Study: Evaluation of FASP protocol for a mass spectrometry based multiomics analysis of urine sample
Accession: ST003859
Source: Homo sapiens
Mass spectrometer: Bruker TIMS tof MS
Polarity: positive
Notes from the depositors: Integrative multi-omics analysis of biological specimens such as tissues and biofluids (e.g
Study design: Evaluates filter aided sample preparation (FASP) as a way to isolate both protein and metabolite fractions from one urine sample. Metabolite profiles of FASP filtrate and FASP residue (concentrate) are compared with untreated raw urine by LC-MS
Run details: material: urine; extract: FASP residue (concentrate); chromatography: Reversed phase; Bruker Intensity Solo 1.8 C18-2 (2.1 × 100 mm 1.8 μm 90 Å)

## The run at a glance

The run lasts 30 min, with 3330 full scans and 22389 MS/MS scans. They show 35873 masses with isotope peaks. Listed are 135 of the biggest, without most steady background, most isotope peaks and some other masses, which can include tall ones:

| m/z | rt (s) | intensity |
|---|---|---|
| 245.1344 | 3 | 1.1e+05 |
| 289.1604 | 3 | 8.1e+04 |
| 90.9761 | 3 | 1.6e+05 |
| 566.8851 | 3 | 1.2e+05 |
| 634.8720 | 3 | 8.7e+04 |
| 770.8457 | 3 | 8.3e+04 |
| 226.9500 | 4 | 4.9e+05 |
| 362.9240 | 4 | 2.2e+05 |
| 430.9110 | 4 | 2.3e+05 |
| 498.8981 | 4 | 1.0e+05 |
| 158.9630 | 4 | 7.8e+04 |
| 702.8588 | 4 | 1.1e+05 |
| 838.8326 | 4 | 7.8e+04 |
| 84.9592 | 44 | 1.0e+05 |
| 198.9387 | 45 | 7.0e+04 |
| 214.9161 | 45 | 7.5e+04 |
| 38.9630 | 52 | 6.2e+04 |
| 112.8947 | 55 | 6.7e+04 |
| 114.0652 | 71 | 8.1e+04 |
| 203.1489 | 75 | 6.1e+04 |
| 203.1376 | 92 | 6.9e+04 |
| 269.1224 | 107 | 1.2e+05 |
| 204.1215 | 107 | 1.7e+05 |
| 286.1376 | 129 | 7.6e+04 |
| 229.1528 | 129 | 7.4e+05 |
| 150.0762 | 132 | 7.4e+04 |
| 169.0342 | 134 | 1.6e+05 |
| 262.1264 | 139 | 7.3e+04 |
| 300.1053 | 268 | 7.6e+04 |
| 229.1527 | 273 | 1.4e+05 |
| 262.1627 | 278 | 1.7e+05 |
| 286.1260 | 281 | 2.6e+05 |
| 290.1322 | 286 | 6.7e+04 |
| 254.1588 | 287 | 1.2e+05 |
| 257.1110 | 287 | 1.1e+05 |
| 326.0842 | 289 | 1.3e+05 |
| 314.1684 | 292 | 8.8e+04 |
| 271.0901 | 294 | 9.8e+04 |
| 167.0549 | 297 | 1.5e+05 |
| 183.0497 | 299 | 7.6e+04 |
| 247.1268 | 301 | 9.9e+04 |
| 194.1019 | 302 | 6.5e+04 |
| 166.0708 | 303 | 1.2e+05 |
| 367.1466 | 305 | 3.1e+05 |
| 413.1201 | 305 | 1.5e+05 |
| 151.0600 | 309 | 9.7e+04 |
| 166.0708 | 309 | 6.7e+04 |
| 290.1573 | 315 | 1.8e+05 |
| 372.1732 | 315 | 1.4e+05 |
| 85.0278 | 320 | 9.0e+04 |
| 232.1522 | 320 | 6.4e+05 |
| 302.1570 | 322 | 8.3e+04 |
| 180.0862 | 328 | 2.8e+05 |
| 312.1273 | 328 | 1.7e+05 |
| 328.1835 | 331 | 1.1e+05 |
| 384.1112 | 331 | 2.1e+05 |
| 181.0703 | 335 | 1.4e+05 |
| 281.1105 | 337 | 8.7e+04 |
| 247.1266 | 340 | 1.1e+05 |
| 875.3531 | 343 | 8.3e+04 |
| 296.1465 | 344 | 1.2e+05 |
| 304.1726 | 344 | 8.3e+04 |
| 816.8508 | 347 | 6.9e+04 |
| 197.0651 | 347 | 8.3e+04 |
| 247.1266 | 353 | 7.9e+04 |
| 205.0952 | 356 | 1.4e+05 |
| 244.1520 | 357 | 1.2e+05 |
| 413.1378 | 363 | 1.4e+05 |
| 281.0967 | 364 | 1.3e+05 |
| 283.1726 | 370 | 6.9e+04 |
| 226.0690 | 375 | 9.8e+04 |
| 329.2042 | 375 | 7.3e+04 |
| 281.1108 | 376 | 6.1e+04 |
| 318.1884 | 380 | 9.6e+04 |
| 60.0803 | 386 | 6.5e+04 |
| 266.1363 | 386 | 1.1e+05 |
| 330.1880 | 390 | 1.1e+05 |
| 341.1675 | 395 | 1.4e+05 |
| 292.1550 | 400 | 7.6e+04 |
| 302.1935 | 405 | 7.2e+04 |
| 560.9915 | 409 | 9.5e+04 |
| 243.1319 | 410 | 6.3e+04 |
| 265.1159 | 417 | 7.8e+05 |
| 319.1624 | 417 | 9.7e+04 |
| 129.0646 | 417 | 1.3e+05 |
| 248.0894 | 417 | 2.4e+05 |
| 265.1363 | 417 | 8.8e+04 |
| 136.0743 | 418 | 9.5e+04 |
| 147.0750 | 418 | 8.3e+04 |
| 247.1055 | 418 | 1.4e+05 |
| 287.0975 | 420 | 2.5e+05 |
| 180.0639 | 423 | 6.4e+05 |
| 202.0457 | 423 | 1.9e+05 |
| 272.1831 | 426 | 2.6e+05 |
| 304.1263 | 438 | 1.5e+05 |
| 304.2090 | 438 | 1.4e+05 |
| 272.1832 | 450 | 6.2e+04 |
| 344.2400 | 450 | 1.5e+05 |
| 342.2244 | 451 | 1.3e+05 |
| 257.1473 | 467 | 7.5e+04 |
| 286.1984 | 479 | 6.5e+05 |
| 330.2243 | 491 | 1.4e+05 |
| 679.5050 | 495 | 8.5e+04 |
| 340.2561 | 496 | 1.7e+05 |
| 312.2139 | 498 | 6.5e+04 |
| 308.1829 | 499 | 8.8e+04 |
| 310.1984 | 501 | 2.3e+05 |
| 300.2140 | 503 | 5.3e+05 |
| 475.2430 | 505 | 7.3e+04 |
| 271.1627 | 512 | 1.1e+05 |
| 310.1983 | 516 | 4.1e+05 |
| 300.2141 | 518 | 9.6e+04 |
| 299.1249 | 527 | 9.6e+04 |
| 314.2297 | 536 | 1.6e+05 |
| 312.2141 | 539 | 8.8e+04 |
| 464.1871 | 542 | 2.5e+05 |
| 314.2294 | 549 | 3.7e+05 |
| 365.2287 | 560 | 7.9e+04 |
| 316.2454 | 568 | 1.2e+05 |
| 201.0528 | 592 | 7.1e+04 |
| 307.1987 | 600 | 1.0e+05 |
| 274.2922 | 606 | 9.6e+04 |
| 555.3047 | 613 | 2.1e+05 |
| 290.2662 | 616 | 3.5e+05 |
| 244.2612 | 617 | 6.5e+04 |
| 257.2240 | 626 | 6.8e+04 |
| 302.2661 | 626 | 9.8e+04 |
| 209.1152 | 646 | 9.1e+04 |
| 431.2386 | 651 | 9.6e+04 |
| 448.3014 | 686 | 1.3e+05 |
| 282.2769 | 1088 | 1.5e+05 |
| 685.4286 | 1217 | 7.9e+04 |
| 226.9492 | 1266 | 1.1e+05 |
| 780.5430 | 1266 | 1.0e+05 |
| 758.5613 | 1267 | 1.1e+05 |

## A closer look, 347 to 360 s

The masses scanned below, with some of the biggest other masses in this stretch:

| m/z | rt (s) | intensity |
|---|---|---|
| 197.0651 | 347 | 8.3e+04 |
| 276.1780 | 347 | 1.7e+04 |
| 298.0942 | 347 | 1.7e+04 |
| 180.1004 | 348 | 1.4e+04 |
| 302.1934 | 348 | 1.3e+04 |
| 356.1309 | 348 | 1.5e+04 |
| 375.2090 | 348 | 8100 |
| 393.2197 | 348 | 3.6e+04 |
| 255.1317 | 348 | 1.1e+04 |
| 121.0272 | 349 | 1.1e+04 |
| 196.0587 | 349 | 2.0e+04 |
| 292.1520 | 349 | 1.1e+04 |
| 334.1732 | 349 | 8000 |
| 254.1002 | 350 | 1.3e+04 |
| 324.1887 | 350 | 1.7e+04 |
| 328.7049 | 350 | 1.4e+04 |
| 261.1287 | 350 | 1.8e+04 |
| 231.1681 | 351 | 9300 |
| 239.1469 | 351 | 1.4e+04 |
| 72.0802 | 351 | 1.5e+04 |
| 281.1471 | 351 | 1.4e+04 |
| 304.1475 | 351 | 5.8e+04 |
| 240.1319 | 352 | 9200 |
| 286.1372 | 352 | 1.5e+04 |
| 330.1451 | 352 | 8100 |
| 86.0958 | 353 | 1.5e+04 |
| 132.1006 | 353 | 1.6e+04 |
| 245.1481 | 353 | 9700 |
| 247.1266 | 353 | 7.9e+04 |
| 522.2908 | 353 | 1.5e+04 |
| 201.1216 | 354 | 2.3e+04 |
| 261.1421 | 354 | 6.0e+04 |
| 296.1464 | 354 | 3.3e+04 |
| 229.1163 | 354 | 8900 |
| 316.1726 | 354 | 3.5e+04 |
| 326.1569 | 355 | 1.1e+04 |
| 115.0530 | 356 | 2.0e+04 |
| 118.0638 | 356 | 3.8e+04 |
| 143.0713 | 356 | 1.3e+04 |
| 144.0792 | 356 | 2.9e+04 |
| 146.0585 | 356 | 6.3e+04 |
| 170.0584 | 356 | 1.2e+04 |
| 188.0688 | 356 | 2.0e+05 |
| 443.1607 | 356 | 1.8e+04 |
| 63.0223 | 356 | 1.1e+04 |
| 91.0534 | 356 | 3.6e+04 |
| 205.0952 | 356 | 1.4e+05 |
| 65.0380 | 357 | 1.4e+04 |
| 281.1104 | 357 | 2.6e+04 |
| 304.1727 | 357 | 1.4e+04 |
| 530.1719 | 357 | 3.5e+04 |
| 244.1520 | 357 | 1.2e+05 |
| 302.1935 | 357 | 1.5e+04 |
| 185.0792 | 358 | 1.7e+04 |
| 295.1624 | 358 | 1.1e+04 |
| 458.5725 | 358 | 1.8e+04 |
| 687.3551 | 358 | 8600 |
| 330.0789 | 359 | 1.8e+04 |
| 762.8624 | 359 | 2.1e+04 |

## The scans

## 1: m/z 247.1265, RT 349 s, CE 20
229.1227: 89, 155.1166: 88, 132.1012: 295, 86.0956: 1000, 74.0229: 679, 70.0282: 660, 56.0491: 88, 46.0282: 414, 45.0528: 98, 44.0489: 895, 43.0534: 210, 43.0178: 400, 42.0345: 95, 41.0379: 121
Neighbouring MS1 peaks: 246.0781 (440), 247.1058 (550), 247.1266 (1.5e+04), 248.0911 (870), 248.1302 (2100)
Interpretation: C10H19N2O5+; most likely C10H18N2O5 as [M+H]+. No structure assigned. Confidence 0.96.
Peak assignments:
- 41.0379: C3H5+
- 42.0345: C2H4N+
- 43.0178: C2H3O+
- 43.0534: C3H7+
- 44.0489: C2H6N+
- 46.0282: CH4NO+
- 56.0491: C3H6N+ (C7H13NO5 lost)
- 70.0282: C3H4NO+ (C7H15NO4 lost)
- 74.0229: C2H4NO2+ (C8H15NO3 lost)
- 86.0956: C5H12N+ (C5H7NO5 lost)
- 132.1012: C6H14NO2+ (C4H5NO3 lost)
- 155.1166: C8H15N2O+ (C2H4O4 lost)
Chance of each structure for C10H18N2O5 [M+H]+:
- beta-Aspartylleucine, CC(C)CC(NC(=O)CC(N)C(=O)O)C(=O)O: 0.35
- other: 0.65

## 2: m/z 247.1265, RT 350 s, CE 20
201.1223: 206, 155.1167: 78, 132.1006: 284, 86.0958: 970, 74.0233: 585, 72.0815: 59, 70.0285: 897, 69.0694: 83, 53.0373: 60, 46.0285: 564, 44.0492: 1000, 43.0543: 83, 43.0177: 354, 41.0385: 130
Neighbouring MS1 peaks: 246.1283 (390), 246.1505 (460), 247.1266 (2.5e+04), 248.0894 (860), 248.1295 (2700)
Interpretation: C10H19N2O5+; most likely C10H18N2O5 as [M+H]+. No structure assigned. Confidence 0.99.
Peak assignments:
- 41.0385: C3H5+
- 43.0177: C2H3O+
- 43.0543: C3H7+
- 44.0492: C2H6N+
- 46.0285: CH4NO+
- 53.0373: C4H5+ (C6H14N2O5 lost)
- 69.0694: C5H9+ (C5H10N2O5 lost)
- 70.0285: C3H4NO+ (C7H15NO4 lost)
- 74.0233: C2H4NO2+ (C8H15NO3 lost)
- 86.0958: C5H12N+ (C5H7NO5 lost)
- 132.1006: C6H14NO2+ (C4H5NO3 lost)
- 155.1167: C8H15N2O+ (C2H4O4 lost)
- 201.1223: C9H17N2O3+ (CH2O2 lost)
Chance of each structure for C10H18N2O5 [M+H]+:
- beta-Aspartylleucine, CC(C)CC(NC(=O)CC(N)C(=O)O)C(=O)O: 0.35
- other: 0.65

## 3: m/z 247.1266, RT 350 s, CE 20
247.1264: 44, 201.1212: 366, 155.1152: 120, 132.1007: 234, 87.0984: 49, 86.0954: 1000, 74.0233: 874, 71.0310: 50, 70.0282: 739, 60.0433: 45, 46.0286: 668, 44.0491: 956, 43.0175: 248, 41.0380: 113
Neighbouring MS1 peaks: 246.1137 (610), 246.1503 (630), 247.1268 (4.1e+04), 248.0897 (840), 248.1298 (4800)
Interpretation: C10H19N2O5+; most likely C10H18N2O5 as [M+H]+. No structure assigned. Confidence 1.00.
Peak assignments:
- 41.0380: C3H5+
- 43.0175: C2H3O+
- 44.0491: C2H6N+
- 46.0286: CH4NO+
- 60.0433: C2H6NO+ (C8H13NO4 lost)
- 70.0282: C3H4NO+ (C7H15NO4 lost)
- 74.0233: C2H4NO2+ (C8H15NO3 lost)
- 86.0954: C5H12N+ (C5H7NO5 lost)
- 132.1007: C6H14NO2+ (C4H5NO3 lost)
- 201.1212: C9H17N2O3+ (CH2O2 lost)
- 247.1264: C10H19N2O5+ (precursor)
Chance of each structure for C10H18N2O5 [M+H]+:
- beta-Aspartylleucine, CC(C)CC(NC(=O)CC(N)C(=O)O)C(=O)O: 0.35
- other: 0.65

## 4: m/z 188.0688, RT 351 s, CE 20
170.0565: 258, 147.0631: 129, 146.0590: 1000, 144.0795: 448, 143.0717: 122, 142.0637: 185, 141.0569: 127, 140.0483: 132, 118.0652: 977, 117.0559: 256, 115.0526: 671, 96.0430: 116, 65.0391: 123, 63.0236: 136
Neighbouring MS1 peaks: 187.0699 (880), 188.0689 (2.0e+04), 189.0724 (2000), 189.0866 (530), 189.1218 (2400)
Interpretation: Ion formula C11H10NO2+; adduct and structure open. Possibly formed in the source. Confidence 1.00.
Peak assignments:
- 65.0391: C5H5+ (C6H5NO2 lost)
- 96.0430: C5H6NO+ (C6H4O lost)
- 115.0526: C9H7+ (C2H3NO2 lost)
- 117.0559: C8H7N+•
- 118.0652: C8H8N+ (C3H2O2 lost)
- 140.0483: C10H6N+ (CH4O2 lost)
- 141.0569: C10H7N+•
- 142.0637: C10H8N+ (CH2O2 lost)
- 143.0717: C10H9N+•
- 144.0795: C10H10N+ (CO2 lost)
- 146.0590: C9H8NO+ (C2H2O lost)

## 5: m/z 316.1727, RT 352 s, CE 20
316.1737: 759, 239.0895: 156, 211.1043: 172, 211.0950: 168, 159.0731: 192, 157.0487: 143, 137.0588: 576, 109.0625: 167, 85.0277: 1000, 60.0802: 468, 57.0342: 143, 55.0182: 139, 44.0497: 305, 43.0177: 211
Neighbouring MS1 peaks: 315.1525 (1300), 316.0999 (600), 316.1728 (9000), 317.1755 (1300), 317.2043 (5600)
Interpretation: acylcarnitine; CAR 8:2;O2; C15H25NO6; [M+H]+. Only the carbons, unsaturation and extra oxygens of the chain are known.
Peak assignments:
- 43.0177: C2H3O+
- 44.0497: C2H6N+
- 55.0182: C3H3O+
- 60.0802: C3H10N+
- 85.0277: C4H5O2+
- 137.0588: C8H9O2+ (C7H17NO4 lost)
- 157.0487: C7H9O4+ (C8H17NO2 lost)
- 211.0950: C11H15O4+ (C4H11NO2 lost)
- 239.0895: C12H15O5+
- 316.1737: C15H26NO6+ (precursor)

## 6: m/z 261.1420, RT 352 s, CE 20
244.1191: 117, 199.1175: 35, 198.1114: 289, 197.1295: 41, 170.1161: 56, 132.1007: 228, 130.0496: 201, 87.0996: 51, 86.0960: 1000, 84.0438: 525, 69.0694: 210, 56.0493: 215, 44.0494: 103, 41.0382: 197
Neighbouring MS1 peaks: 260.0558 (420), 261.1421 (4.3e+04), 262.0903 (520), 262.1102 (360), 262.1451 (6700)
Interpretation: Tentative: gamma-Glutamylleucine (C11H20N2O5, [M+H]+), CC(C)CC(NC(=O)CCC(N)C(=O)O)C(=O)O, or a close isomer.
Peak assignments:
- 56.0493: C3H6N+
- 84.0438: C4H6NO+ (C7H15NO4 lost)
- 86.0960: C5H12N+ (C6H9NO5 lost)
- 130.0496: C5H8NO3+ (C6H13NO2 lost)
- 132.1007: C6H14NO2+ (C5H7NO3 lost)
- 170.1161: C9H16NO2+ (C2H5NO3 lost)
- 198.1114: C10H16NO3+ (CH5NO2 lost)

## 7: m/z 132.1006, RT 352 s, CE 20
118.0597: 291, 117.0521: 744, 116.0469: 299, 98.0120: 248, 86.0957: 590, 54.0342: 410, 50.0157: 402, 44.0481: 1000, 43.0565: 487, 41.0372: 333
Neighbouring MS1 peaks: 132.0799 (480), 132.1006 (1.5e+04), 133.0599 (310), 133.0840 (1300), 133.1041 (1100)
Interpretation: Appears at about the same time as scan 6, which has this ion among its fragments, so it may be a piece formed before the scan. Going by this scan only: Ion formula C6H14NO2+; adduct and structure open.

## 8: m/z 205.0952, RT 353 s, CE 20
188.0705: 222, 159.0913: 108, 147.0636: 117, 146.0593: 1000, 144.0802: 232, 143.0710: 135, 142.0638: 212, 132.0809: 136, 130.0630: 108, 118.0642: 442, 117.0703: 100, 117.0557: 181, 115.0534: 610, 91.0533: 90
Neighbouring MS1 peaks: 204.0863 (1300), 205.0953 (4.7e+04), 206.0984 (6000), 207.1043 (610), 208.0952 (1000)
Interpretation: Level 2: Tryptophan | C11H12N2O2 | [M+H]+ | NC(Cc1c[nH]c2ccccc12)C(=O)O.
Peak assignments:
- 91.0533: C7H7+ (C4H6N2O2 lost)
- 115.0534: C9H7+ (C2H6N2O2 lost)
- 118.0642: C8H8N+ from *c1c[nH]c2ccccc12
- 142.0638: C10H8N+ (CH5NO2 lost)
- 143.0710: C10H9N+•
- 144.0802: C10H10N+ (CH3NO2 lost)
- 146.0593: C9H8NO+ (C2H5NO lost)
- 159.0913: C10H11N2+ tryptophan immonium

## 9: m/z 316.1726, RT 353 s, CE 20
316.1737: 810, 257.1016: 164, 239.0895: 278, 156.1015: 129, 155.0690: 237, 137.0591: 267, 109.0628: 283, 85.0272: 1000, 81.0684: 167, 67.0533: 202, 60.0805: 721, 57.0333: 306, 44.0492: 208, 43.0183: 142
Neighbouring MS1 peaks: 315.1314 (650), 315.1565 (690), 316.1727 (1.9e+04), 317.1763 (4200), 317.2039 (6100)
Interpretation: Lipid: CAR 8:2;O2 (C15H25NO6, [M+H]+).
Peak assignments:
- 43.0183: C2H3O+
- 44.0492: C2H6N+
- 57.0333: C3H5O+
- 60.0805: C3H10N+
- 67.0533: C5H7+
- 81.0684: C6H9+
- 85.0272: C4H5O2+
- 137.0591: C8H9O2+ (C7H17NO4 lost)
- 155.0690: C8H11O3+ (C7H15NO3 lost)
- 156.1015: C8H14NO2+ (C7H12O4 lost)
- 239.0895: C12H15O5+
- 316.1737: C15H26NO6+ (precursor)

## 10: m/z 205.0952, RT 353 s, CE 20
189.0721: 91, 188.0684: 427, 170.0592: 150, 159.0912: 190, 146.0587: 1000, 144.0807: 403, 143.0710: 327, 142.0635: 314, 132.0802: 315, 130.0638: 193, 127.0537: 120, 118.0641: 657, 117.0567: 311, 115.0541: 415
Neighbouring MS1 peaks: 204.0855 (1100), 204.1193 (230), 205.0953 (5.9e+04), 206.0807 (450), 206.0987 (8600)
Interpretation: C11H12N2O2, seen as [M+H]+. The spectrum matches Tryptophan, NC(Cc1c[nH]c2ccccc12)C(=O)O (MSI level 2).
Peak assignments:
- 115.0541: C9H7+ (C2H6N2O2 lost)
- 117.0567: C8H7N+•
- 118.0641: C8H8N+ from *c1c[nH]c2ccccc12
- 127.0537: C10H7+ (CH6N2O2 lost)
- 130.0638: C9H8N+ indolylmethyl (quinolinium)
- 132.0802: C9H10N+ from *Cc1c[nH]c2ccccc12
- 142.0635: C10H8N+ (CH5NO2 lost)
- 143.0710: C10H9N+•
- 144.0807: C10H10N+ (CH3NO2 lost)
- 146.0587: C9H8NO+ (C2H5NO lost)
- 159.0912: C10H11N2+ tryptophan immonium
- 170.0592: C11H8NO+ (H2O + NH3 lost)
- 188.0684: C11H10NO2+ (NH3 lost)

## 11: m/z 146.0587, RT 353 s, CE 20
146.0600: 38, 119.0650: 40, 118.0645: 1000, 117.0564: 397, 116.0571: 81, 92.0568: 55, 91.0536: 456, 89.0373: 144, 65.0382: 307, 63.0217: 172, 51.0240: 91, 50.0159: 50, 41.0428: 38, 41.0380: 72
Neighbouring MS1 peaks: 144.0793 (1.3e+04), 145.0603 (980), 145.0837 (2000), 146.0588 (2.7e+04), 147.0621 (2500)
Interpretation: Appears at about the same time as scan 8, whose fragments include this mass, so it may be a piece formed before the scan. Going by this scan only: Ion formula C9H8NO+; adduct and structure open. Possibly formed in the source. Confidence 1.00.
Peak assignments:
- 41.0380: C3H5+ (C6H3NO lost)
- 63.0217: C5H3+ (C4H5NO lost)
- 65.0382: C5H5+ (C4H3NO lost)
- 89.0373: C7H5+ (C2H3NO lost)
- 91.0536: C7H7+ (C2HNO lost)
- 117.0564: C8H7N+•
- 118.0645: C8H8N+ (CO lost)
- 146.0600: C9H8NO+ (precursor)

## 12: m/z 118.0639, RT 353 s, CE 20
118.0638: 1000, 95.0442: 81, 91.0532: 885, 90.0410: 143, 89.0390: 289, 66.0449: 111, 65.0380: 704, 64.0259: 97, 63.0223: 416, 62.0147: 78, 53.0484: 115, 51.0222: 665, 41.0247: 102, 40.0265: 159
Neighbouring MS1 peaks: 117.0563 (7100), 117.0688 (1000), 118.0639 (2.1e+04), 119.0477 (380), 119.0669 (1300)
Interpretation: Comes out with scan 8, whose fragments include this mass, so it may be a piece formed before the scan. From this scan alone: Ion formula C8H8N+; adduct and structure open. Possibly formed in the source. Confidence 1.00.
Peak assignments:
- 51.0222: C4H3+ (C4H5N lost)
- 63.0223: C5H3+ (C3H5N lost)
- 65.0380: C5H5+ (C3H3N lost)
- 91.0532: C7H7+ (HCN lost)
- 118.0638: C8H8N+ (precursor)

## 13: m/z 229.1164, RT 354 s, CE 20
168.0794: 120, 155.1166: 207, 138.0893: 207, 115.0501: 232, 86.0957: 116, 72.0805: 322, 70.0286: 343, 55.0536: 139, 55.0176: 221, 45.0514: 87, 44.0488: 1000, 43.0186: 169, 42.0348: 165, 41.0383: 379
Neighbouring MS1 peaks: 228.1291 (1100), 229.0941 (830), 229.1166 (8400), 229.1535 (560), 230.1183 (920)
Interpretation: Comes out with scan 1, and the two masses fit one molecule, C10H18N2O5, as [M+H]+ there and [M+H-H2O]+ here. So this ion is probably C10H17N2O4+.
Peak assignments:
- 41.0383: C3H5+ (C7H12N2O4 lost)
- 44.0488: C2H6N+ (C8H11NO4 lost)
- 55.0176: C3H3O+ (C7H14N2O3 lost)
- 55.0536: C4H7+ (C6H10N2O4 lost)
- 70.0286: C3H4NO+ (C7H13NO3 lost)
- 72.0805: C4H10N+ (C6H7NO4 lost)
- 86.0957: C5H12N+ (C5H5NO4 lost)
- 115.0501: C4H7N2O2+ (C6H10O2 lost)
- 155.1166: C8H15N2O+ (C2H2O3 lost)

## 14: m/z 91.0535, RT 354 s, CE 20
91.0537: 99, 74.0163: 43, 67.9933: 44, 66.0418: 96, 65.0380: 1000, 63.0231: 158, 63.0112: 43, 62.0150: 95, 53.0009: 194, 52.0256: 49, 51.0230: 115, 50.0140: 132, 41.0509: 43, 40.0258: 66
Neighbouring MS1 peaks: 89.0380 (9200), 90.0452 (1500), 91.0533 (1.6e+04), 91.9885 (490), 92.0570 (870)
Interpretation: Ion formula C7H7+; adduct and structure open. Possibly formed in the source. Confidence 0.98.
Peak assignments:
- 50.0140: C4H2+•
- 51.0230: C4H3+ (C3H4 lost)
- 63.0231: C5H3+ (C2H4 lost)
- 65.0380: C5H5+ (C2H2 lost)
- 91.0537: C7H7+ (precursor)

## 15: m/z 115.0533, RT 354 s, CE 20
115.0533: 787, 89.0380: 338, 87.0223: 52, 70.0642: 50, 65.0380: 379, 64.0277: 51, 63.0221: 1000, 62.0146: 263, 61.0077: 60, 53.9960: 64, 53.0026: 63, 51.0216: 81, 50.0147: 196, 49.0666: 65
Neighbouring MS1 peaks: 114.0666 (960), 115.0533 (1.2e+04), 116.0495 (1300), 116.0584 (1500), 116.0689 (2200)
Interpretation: Comes out with scan 8, whose fragments include this mass, so it may be a piece formed before the scan. From this scan alone: Ion formula C9H7+; adduct and structure open. Confidence 0.97.
Peak assignments:
- 50.0147: C4H2+•
- 51.0216: C4H3+ (C5H4 lost)
- 63.0221: C5H3+ (C4H4 lost)
- 65.0380: C5H5+ (C4H2 lost)
- 89.0380: C7H5+ (C2H2 lost)
- 115.0533: C9H7+ (precursor)

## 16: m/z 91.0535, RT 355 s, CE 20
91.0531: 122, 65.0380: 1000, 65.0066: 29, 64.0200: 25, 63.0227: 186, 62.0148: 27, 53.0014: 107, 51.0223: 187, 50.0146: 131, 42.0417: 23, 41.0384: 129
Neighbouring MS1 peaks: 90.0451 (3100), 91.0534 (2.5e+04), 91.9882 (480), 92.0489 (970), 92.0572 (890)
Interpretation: Ion formula C7H7+; adduct and structure open. Confidence 0.99.
Peak assignments:
- 41.0384: C3H5+ (C4H2 lost)
- 50.0146: C4H2+•
- 51.0223: C4H3+ (C3H4 lost)
- 63.0227: C5H3+ (C2H4 lost)
- 65.0380: C5H5+ (C2H2 lost)
- 91.0531: C7H7+ (precursor)

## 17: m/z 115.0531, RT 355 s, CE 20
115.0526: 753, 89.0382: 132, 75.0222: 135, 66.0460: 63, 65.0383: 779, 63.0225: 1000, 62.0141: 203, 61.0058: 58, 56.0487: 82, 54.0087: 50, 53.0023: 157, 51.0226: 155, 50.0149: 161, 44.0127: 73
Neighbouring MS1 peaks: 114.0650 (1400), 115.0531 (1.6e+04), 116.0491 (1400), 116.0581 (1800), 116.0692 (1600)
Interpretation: Elutes with scan 8, whose fragments include this mass, so it may be a piece broken off in the ion source. From this scan alone: Ion formula C9H7+; adduct and structure open. Confidence 0.97.
Peak assignments:
- 50.0149: C4H2+•
- 51.0226: C4H3+ (C5H4 lost)
- 63.0225: C5H3+ (C4H4 lost)
- 65.0383: C5H5+ (C4H2 lost)
- 89.0382: C7H5+ (C2H2 lost)
- 115.0526: C9H7+ (precursor)

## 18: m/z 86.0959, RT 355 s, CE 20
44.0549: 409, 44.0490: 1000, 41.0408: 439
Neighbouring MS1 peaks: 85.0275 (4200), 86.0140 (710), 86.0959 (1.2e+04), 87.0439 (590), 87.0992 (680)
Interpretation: Ion formula C5H12N+; adduct and structure open. Possibly formed in the source. Confidence 0.98.
Peak assignments:
- 44.0490: C2H6N+ (C3H6 lost)

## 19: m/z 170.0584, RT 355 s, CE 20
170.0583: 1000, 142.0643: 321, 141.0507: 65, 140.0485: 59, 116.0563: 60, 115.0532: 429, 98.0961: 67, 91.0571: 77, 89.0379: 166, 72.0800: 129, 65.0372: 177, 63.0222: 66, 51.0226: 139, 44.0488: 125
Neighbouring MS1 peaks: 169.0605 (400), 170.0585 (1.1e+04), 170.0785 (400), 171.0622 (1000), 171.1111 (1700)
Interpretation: Appears at about the same time as scan 10, which has this ion among its fragments, so it may be a piece formed before the scan. Going by this scan only: Ion formula C11H8NO+; adduct and structure open. Possibly formed in the source. Confidence 0.94.
Peak assignments:
- 51.0226: C4H3+ (C7H5NO lost)
- 63.0222: C5H3+ (C6H5NO lost)
- 65.0372: C5H5+ (C6H3NO lost)
- 89.0379: C7H5+ (C4H3NO lost)
- 115.0532: C9H7+ (C2HNO lost)
- 140.0485: C10H6N+ (CH2O lost)
- 142.0643: C10H8N+ (CO lost)
- 170.0583: C11H8NO+ (precursor)

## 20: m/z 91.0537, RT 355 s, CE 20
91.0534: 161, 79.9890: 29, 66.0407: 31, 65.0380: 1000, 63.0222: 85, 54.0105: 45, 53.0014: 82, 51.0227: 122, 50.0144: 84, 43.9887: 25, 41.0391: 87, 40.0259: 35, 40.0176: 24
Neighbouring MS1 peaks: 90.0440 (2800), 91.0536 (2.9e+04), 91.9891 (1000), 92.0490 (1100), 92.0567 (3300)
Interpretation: Ion formula C7H7+; adduct and structure open. Confidence 0.99.
Peak assignments:
- 41.0391: C3H5+ (C4H2 lost)
- 51.0227: C4H3+ (C3H4 lost)
- 63.0222: C5H3+ (C2H4 lost)
- 65.0380: C5H5+ (C2H2 lost)
- 91.0534: C7H7+ (precursor)

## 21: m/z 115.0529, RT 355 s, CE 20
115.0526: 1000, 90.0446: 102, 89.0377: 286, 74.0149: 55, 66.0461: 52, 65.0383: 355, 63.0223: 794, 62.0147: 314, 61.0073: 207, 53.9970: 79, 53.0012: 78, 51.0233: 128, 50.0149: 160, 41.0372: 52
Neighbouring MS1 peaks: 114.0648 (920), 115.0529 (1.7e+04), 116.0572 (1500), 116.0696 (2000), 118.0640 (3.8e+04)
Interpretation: Comes out with scan 8, whose fragments include this mass, so it may be a piece broken off in the ion source. Without that clue: Ion formula C9H7+; adduct and structure open. Confidence 0.97.
Peak assignments:
- 50.0149: C4H2+•
- 51.0233: C4H3+ (C5H4 lost)
- 63.0223: C5H3+ (C4H4 lost)
- 65.0383: C5H5+ (C4H2 lost)
- 89.0377: C7H5+ (C2H2 lost)
- 115.0526: C9H7+ (precursor)

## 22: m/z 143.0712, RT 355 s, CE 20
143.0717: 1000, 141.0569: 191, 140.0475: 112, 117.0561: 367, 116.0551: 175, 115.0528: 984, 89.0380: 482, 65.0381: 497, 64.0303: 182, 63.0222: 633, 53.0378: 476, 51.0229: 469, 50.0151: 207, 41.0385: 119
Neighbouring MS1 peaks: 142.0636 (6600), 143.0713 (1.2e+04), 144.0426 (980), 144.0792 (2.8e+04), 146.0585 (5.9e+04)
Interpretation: Comes out with scan 8, which has this ion among its fragments, so it may be a piece broken off in the ion source. Going by this scan only: Fragments with one fitting formula: 89.0380 C7H5+, 65.0381 C5H5+, 53.0378 C4H5+, 51.0229 C4H3+, 41.0385 C3H5+.

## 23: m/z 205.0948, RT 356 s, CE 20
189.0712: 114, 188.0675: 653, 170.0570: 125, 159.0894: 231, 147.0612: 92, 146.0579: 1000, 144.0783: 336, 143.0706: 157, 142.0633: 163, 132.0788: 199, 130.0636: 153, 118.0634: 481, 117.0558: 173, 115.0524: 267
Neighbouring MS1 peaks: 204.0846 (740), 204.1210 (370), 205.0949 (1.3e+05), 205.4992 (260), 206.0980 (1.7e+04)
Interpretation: Ion formula C11H13N2O2+; adduct and structure open. This scan alone may not settle the call. Much of the strong signal is not assigned to this ion.

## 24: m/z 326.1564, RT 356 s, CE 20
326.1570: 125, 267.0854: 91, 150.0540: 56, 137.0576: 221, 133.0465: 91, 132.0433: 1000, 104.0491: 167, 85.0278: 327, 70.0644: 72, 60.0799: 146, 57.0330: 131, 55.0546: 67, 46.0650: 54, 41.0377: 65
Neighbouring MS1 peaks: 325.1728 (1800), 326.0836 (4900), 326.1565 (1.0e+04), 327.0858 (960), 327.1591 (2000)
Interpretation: Fragments with one fitting formula: 104.0491 C7H6N+, 85.0278 C4H5O2+, 70.0644 C4H8N+, 60.0799 C3H10N+, 57.0330 C3H5O+, 46.0650 C2H8N+. Possible markers: 85.0278 (the acylcarnitine marker).

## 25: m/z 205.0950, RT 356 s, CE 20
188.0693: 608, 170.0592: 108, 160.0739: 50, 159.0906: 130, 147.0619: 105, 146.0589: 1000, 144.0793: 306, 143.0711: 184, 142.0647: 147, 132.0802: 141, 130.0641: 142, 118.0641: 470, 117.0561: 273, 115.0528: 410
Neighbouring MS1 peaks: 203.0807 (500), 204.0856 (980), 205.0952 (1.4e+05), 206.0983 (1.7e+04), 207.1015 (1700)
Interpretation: Ion formula C11H13N2O2+; adduct and structure open. Confidence 1.00.
Peak assignments:
- 115.0528: C9H7+ (C2H6N2O2 lost)
- 117.0561: C8H7N+•
- 118.0641: C8H8N+ (C3H5NO2 lost)
- 130.0641: C9H8N+ (C2H5NO2 lost)
- 132.0802: C9H10N+ (C2H3NO2 lost)
- 142.0647: C10H8N+ (CH5NO2 lost)
- 143.0711: C10H9N+•
- 144.0793: C10H10N+ (CH3NO2 lost)
- 146.0589: C9H8NO+ (C2H5NO lost)
- 159.0906: C10H11N2+ (CH2O2 lost)
- 160.0739: C10H10NO+ (CH3NO lost)
- 170.0592: C11H8NO+ (H2O + NH3 lost)
- 188.0693: C11H10NO2+ (NH3 lost)

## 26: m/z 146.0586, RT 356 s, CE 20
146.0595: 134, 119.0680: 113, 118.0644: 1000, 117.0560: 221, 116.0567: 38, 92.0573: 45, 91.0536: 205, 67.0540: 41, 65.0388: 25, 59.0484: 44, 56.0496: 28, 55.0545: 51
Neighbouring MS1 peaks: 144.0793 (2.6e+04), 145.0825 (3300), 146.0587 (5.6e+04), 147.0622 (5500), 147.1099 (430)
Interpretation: Elutes with scan 8, whose fragments include this mass, so it may be a piece formed before the scan. Going by this scan only: Ion formula C9H8NO+; adduct and structure open. Possibly formed in the source. Confidence 1.00.
Peak assignments:
- 91.0536: C7H7+ (C2HNO lost)
- 117.0560: C8H7N+•
- 118.0644: C8H8N+ (CO lost)
- 146.0595: C9H8NO+ (precursor)

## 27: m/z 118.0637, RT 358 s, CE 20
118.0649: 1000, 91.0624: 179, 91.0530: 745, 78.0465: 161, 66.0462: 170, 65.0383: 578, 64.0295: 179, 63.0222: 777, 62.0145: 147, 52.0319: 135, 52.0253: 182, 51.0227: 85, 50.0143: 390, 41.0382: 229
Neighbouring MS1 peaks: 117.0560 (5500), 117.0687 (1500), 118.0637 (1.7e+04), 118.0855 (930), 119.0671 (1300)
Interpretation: Elutes with scan 8, which has this ion among its fragments, so it may be a piece formed before the scan. From this scan alone: Ion formula C8H8N+; adduct and structure open. Possibly formed in the source. Confidence 1.00.
Peak assignments:
- 41.0382: C3H5+ (C5H3N lost)
- 50.0143: C4H2+•
- 51.0227: C4H3+ (C4H5N lost)
- 63.0222: C5H3+ (C3H5N lost)
- 64.0295: C5H4+•
- 65.0383: C5H5+ (C3H3N lost)
- 78.0465: C6H6+•
- 91.0530: C7H7+ (HCN lost)
- 118.0649: C8H8N+ (precursor)

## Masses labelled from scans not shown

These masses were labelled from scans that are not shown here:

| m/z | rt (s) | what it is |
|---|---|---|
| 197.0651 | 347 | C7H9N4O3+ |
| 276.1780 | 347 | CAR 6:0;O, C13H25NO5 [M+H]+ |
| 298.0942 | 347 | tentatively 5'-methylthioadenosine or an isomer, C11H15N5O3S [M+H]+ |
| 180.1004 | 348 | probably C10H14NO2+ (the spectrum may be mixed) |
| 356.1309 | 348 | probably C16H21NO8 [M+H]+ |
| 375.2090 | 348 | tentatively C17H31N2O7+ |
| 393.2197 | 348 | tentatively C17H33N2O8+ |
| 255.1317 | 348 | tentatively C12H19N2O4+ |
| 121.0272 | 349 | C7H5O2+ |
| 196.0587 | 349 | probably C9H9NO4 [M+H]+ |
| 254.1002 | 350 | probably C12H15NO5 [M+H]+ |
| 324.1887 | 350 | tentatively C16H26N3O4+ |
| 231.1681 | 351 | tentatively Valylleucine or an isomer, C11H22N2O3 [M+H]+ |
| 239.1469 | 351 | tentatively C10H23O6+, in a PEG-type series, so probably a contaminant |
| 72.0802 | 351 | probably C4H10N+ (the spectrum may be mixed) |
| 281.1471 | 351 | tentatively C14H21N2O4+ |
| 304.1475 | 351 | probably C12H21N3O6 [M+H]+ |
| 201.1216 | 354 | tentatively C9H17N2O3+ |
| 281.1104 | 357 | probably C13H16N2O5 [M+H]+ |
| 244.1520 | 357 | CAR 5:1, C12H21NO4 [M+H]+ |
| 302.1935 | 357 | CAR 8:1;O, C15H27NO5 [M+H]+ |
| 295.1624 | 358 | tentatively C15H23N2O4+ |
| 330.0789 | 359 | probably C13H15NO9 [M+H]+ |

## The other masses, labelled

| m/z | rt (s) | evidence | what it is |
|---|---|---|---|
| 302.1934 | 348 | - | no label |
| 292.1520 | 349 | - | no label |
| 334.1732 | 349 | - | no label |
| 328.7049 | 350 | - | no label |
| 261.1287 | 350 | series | probably a PEG-type polymer or detergent, one of a series with steps of C2H4O |
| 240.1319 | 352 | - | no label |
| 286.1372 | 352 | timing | probably [M+H-H2O]+ of the molecule that gives 304.1475 (C12H21N3O6) |
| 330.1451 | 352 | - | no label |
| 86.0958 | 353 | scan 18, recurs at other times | probably C5H12N+ (perhaps background, or a peak's tail) |
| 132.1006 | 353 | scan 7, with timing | C6H14NO2+, probably an in-source fragment of the molecule that gives 261.1421 (tentatively gamma-Glutamylleucine or an isomer) |
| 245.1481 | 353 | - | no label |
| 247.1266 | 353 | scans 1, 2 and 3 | probably C10H18N2O5 [M+H]+ |
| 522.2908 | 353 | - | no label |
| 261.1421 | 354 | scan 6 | tentatively gamma-Glutamylleucine or an isomer, C11H20N2O5 [M+H]+ |
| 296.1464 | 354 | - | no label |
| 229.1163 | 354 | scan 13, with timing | probably [M+H-H2O]+ of the molecule that gives 247.1266 (C10H18N2O5) |
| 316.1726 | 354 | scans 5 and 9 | CAR 8:2;O2, C15H25NO6 [M+H]+ |
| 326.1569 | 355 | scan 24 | no label |
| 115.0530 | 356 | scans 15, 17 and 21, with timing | C9H7+, probably an in-source fragment of the molecule that gives 205.0952 (putatively Tryptophan) |
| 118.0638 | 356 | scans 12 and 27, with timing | C8H8N+, probably an in-source fragment of the molecule that gives 205.0952 (putatively Tryptophan) |
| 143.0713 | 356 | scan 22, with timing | probably an in-source fragment of the molecule that gives 205.0952 (putatively Tryptophan) |
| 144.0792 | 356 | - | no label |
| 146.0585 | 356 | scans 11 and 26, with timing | C9H8NO+, probably an in-source fragment of the molecule that gives 205.0952 (putatively Tryptophan) |
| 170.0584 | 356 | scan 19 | C11H8NO+ |
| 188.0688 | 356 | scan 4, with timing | probably [M+H-NH3]+ of the molecule that gives 205.0952 (putatively Tryptophan) |
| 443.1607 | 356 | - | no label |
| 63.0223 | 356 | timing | probably an in-source fragment of the molecule that gives 91.0534 (C7H7+) |
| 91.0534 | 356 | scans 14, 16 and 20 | probably C7H7+ |
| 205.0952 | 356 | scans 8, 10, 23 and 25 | putatively Tryptophan, C11H12N2O2 [M+H]+ |
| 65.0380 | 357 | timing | probably an in-source fragment of the molecule that gives 91.0534 (C7H7+) |
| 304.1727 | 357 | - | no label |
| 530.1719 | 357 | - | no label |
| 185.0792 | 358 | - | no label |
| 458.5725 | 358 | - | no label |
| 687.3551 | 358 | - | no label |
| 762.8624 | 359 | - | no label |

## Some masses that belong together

- At 351 s, 2 masses probably come from one molecule, C12H21N3O6: 304.1475 [M+H]+ and 286.1372 [M+H-H2O]+.
- At 353 s, 2 masses probably come from one molecule, C10H18N2O5: 247.1266 [M+H]+ and 229.1163 [M+H-H2O]+.
- At 354 s, 2 masses probably come from one molecule, tentatively gamma-Glutamylleucine or an isomer (C11H20N2O5): 261.1421 [M+H]+ and 132.1006 fragment.
- At 356 s, 6 masses probably come from one molecule, putatively Tryptophan (C11H12N2O2): 205.0952 [M+H]+, 188.0688 [M+H-NH3]+, 115.0530 fragment, 118.0638 fragment, 143.0713 fragment and 146.0585 fragment.